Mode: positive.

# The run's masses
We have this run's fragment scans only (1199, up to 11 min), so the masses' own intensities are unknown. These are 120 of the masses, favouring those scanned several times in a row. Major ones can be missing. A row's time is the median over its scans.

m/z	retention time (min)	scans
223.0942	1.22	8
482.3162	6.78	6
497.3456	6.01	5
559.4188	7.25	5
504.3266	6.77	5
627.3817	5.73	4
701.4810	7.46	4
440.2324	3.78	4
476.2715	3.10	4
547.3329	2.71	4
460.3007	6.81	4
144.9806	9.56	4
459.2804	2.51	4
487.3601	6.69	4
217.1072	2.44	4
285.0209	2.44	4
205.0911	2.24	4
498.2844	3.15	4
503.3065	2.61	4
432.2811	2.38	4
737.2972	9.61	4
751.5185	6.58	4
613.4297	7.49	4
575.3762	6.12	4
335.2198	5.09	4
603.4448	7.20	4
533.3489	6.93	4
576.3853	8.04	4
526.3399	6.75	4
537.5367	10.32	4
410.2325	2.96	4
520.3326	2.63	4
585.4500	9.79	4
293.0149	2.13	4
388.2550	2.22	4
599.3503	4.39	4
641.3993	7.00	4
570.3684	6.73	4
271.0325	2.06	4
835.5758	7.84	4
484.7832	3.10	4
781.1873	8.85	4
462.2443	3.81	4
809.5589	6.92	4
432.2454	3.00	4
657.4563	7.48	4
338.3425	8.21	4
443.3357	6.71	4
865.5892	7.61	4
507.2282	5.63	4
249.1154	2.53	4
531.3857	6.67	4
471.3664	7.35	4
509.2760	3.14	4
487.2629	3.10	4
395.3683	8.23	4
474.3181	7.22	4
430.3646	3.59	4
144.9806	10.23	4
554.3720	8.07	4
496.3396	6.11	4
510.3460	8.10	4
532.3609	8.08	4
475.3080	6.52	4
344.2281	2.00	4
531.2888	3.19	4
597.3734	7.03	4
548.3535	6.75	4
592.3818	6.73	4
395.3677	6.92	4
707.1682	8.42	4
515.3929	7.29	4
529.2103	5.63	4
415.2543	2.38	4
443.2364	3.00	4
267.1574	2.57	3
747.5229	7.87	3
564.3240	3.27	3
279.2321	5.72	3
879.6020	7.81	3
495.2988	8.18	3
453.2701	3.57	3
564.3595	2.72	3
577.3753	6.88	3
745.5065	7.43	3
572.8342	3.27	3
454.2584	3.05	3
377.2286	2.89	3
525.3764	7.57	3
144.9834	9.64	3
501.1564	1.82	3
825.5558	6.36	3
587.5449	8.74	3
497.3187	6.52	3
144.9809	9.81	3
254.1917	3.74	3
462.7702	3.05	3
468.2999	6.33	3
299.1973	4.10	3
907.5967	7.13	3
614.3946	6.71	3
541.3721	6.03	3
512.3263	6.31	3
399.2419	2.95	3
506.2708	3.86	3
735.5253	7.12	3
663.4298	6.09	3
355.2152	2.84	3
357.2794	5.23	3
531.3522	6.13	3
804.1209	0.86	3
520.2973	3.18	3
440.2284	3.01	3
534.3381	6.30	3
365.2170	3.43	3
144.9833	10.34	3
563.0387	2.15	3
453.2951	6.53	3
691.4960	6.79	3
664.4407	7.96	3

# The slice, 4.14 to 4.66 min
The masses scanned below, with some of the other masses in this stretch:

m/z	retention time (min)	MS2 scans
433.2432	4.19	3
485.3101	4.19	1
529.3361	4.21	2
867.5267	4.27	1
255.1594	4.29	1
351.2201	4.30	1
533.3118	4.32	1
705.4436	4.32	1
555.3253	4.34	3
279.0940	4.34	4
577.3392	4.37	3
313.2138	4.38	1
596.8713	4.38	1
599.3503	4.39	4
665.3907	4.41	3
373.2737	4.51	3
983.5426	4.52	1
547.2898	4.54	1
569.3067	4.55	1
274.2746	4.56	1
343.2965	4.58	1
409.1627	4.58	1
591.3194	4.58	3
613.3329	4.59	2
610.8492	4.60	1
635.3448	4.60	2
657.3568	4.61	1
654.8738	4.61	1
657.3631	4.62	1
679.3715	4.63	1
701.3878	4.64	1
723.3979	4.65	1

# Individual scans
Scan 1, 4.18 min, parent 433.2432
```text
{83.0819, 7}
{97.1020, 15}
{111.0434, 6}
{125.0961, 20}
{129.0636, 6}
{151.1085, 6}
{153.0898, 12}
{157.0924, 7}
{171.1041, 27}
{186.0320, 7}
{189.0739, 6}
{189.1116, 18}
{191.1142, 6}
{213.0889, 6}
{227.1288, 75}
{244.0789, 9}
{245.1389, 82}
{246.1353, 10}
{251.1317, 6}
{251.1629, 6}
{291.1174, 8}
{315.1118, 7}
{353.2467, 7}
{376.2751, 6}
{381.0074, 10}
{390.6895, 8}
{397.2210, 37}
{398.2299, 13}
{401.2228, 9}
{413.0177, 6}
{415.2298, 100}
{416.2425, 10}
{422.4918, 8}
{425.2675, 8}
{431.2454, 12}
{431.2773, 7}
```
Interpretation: Mass differences fit 2 H2O to 397.2210. Ion formula probably C21H37O9+. A better scan would help confirm this.

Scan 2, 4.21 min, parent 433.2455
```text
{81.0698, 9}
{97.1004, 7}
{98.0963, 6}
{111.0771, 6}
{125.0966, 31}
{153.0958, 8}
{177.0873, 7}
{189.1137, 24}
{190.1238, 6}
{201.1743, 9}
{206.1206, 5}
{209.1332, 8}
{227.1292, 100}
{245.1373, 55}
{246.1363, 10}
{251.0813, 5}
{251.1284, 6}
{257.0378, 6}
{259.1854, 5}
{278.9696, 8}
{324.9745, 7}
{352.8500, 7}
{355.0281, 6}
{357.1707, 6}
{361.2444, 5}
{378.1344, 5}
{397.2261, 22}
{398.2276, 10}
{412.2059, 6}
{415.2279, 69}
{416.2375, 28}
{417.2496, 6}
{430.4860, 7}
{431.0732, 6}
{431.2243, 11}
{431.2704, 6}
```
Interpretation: Ion formula probably C21H37O9+. A better scan would help confirm this.

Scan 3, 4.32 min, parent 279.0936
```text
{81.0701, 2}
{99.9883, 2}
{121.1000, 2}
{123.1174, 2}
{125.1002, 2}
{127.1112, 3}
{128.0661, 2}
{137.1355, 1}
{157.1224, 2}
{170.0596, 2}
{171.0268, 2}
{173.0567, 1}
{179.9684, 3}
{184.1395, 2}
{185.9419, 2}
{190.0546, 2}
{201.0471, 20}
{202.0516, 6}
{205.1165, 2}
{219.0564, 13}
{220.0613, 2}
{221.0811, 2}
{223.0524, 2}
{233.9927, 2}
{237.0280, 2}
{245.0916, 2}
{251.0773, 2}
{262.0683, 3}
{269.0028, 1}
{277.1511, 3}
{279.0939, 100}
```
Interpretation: Mass differences fit C6H6 to 201.0471. Ion formula probably C18H16OP+.

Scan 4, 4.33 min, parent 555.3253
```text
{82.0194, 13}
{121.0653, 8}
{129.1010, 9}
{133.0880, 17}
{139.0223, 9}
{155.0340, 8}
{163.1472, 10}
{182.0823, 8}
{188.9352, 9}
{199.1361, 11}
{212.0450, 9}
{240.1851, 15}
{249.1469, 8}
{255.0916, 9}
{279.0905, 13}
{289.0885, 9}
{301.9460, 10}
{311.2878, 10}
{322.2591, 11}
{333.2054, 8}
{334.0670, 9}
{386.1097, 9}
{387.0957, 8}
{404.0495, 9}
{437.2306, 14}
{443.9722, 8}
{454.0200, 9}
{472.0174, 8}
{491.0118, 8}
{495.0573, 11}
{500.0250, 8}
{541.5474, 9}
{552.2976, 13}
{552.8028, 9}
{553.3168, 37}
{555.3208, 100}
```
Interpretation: Fragments with one fitting formula: 163.1472 C12H19+, 155.0340 C7H7O4+, 121.0653 C8H9O+. Formula: undetermined. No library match.

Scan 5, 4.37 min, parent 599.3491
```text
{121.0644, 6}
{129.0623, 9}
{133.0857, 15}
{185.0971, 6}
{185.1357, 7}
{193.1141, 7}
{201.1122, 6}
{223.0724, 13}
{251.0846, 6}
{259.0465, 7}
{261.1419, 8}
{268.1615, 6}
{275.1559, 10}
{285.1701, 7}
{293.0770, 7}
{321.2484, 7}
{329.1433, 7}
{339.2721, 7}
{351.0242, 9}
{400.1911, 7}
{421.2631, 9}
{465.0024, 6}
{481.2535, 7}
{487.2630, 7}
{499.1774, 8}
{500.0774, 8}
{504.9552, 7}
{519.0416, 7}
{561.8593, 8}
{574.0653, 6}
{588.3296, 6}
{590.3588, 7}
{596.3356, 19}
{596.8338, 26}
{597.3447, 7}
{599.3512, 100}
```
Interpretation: Fragments with one fitting formula: 133.0857 C6H13O3+, 121.0644 C8H9O+. Often a marker: 133.0857 (polyethylene glycol unit); isomers are possible. Formula: undetermined. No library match.

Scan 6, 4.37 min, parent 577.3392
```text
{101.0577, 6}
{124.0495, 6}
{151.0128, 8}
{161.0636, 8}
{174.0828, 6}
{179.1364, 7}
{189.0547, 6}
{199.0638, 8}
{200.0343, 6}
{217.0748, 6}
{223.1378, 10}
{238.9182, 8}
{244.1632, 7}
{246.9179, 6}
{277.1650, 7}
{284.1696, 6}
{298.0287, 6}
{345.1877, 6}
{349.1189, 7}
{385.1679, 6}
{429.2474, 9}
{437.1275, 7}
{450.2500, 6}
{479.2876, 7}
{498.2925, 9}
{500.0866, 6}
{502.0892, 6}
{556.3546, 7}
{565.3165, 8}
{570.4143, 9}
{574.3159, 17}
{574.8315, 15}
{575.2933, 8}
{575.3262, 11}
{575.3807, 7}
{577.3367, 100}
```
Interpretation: Ion formula probably C32H49O9+. A better scan would help confirm this.

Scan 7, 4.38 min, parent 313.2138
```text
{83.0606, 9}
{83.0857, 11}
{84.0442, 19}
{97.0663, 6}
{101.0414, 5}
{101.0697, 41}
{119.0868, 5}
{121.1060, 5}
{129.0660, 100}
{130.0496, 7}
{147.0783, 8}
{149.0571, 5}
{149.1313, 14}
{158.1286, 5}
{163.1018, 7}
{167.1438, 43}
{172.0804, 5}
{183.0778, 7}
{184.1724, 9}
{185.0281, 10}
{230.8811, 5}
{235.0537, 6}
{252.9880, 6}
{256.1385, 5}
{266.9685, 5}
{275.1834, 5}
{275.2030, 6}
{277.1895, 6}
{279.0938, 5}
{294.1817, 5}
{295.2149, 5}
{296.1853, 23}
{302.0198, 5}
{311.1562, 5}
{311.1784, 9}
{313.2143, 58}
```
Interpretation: Fragments with one fitting formula: 130.0496 C5H8NO3+, 129.0660 C5H9N2O2+, 84.0442 C4H6NO+, 83.0857 C6H11+, 83.0606 C4H7N2+. Often a marker: 84.0442 (glutamate or glutamine fragment); isomers are possible. Formula: undetermined. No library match.

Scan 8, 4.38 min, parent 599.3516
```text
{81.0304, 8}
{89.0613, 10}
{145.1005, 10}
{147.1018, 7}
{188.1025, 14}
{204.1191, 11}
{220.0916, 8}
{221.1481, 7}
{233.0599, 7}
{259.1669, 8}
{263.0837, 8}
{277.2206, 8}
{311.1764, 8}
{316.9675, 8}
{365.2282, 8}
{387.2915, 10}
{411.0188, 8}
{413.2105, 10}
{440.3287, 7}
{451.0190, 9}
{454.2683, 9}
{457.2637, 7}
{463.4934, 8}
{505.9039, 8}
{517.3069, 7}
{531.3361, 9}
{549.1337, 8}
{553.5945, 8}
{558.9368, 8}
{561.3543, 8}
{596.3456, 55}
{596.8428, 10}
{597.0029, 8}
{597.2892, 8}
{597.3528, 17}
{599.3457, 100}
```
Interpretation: Fragments with one fitting formula: 147.1018 C7H15O3+, 145.1005 C11H13+. Formula: undetermined. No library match.

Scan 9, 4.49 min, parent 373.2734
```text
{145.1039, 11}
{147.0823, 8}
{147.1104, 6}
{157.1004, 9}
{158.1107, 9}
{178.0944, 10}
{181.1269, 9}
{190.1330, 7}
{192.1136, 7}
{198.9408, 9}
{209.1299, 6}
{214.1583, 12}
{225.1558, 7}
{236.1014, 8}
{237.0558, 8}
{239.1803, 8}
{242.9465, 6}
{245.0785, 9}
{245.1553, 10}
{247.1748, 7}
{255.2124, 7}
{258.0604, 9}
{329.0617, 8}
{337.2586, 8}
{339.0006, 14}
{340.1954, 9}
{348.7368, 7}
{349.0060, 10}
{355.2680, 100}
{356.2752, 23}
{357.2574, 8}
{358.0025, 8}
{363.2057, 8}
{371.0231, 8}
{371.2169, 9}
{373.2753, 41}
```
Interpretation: Ion formula C24H37O3+; adduct and structure open.

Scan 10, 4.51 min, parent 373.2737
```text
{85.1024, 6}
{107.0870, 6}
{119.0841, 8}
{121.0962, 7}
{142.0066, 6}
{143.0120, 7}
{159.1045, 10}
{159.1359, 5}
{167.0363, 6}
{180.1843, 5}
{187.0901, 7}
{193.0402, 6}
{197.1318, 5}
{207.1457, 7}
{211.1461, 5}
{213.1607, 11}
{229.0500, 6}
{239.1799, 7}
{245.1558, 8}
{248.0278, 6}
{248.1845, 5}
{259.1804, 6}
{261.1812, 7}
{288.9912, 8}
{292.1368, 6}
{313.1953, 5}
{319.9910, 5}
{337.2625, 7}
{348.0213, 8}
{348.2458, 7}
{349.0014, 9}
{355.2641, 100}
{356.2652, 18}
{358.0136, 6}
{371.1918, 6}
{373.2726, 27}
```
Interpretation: Ion formula C24H37O3+; adduct and structure open. Confidence 1.00. Class: Steroids and steroid derivatives.

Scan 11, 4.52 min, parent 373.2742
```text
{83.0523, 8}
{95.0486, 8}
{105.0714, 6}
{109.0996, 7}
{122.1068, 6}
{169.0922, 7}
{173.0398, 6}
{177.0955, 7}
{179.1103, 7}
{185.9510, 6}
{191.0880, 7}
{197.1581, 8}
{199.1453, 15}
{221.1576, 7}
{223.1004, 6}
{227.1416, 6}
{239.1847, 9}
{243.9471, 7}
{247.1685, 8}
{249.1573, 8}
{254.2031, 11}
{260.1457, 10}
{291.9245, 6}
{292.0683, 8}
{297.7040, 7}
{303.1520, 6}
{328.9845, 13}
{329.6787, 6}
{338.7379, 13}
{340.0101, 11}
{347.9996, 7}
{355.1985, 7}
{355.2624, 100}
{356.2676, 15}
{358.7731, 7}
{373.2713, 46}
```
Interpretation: Ion formula C24H37O3+; adduct and structure open. Confidence 0.98. Class: Steroids and steroid derivatives.

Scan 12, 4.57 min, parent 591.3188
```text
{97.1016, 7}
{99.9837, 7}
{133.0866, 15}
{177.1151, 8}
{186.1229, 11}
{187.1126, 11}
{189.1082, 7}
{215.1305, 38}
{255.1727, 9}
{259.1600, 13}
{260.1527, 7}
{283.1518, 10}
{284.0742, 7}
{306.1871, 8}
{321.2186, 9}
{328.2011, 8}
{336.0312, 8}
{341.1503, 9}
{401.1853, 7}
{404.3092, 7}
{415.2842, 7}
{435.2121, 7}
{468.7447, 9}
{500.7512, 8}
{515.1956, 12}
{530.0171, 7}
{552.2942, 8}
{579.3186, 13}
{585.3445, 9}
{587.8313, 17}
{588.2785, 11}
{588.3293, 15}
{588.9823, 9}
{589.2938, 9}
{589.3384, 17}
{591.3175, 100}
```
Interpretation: Mass differences fit C6H8O6 to 415.2842. Fragments with one fitting formula: 97.1016 C7H13+. Formula: undetermined. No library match.

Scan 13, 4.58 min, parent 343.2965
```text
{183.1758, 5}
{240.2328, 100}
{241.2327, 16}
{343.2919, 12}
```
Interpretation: Ion formula C19H39N2O3+; adduct and structure open. Confidence 0.97. Class: Carboxylic acids and derivatives. A better scan would help confirm this.

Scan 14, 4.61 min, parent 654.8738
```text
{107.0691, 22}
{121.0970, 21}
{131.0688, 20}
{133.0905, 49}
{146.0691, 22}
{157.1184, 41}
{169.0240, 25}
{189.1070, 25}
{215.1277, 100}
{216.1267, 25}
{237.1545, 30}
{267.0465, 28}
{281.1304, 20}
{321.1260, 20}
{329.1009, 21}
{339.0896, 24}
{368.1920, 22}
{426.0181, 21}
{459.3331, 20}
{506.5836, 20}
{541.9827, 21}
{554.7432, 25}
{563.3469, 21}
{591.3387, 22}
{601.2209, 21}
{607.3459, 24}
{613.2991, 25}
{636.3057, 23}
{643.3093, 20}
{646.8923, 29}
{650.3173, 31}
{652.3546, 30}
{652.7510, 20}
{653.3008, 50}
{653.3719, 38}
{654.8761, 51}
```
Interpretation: Fragments with one fitting formula: 169.0240 C6H5N2O4+, 121.0970 C4H13N2O2+. Formula: undetermined. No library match.

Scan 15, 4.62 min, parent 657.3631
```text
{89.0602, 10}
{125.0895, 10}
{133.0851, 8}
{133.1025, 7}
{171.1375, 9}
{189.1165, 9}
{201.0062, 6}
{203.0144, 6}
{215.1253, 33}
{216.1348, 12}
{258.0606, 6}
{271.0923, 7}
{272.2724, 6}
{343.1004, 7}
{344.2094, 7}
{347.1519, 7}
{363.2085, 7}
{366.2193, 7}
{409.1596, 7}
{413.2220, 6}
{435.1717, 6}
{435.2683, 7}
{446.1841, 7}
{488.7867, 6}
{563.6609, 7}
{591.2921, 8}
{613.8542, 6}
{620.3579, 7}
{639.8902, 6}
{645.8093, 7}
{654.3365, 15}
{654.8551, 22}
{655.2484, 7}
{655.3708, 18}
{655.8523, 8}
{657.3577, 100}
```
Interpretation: Ion formula probably C35H54NaO10+. A better scan would help confirm this.

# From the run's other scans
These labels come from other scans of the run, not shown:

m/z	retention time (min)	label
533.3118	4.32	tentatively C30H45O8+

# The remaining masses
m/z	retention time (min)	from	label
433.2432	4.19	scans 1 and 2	tentatively C21H37O9+
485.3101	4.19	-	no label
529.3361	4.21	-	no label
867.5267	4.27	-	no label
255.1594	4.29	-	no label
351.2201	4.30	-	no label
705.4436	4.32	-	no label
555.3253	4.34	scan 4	no label
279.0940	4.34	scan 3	tentatively C18H16OP+
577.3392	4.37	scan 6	tentatively C32H49O9+
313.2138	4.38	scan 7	no label
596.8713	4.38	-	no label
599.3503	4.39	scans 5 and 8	no label
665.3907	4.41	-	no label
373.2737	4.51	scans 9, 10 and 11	probably C24H37O3+
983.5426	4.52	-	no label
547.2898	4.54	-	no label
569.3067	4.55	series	likely an ethoxylated polymer, in a series with steps of C2H4O
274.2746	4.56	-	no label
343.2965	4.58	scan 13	probably C19H39N2O3+
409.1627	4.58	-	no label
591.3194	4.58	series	likely an ethoxylated polymer, in a series with steps of C2H4O
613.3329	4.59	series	likely an ethoxylated polymer, in a series with steps of C2H4O
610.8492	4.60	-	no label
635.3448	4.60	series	likely an ethoxylated polymer, in a series with steps of C2H4O
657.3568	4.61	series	likely an ethoxylated polymer, in a series with steps of C2H4O
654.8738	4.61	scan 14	no label
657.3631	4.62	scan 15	tentatively C35H54NaO10+
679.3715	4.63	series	likely an ethoxylated polymer, in a series with steps of C2H4O
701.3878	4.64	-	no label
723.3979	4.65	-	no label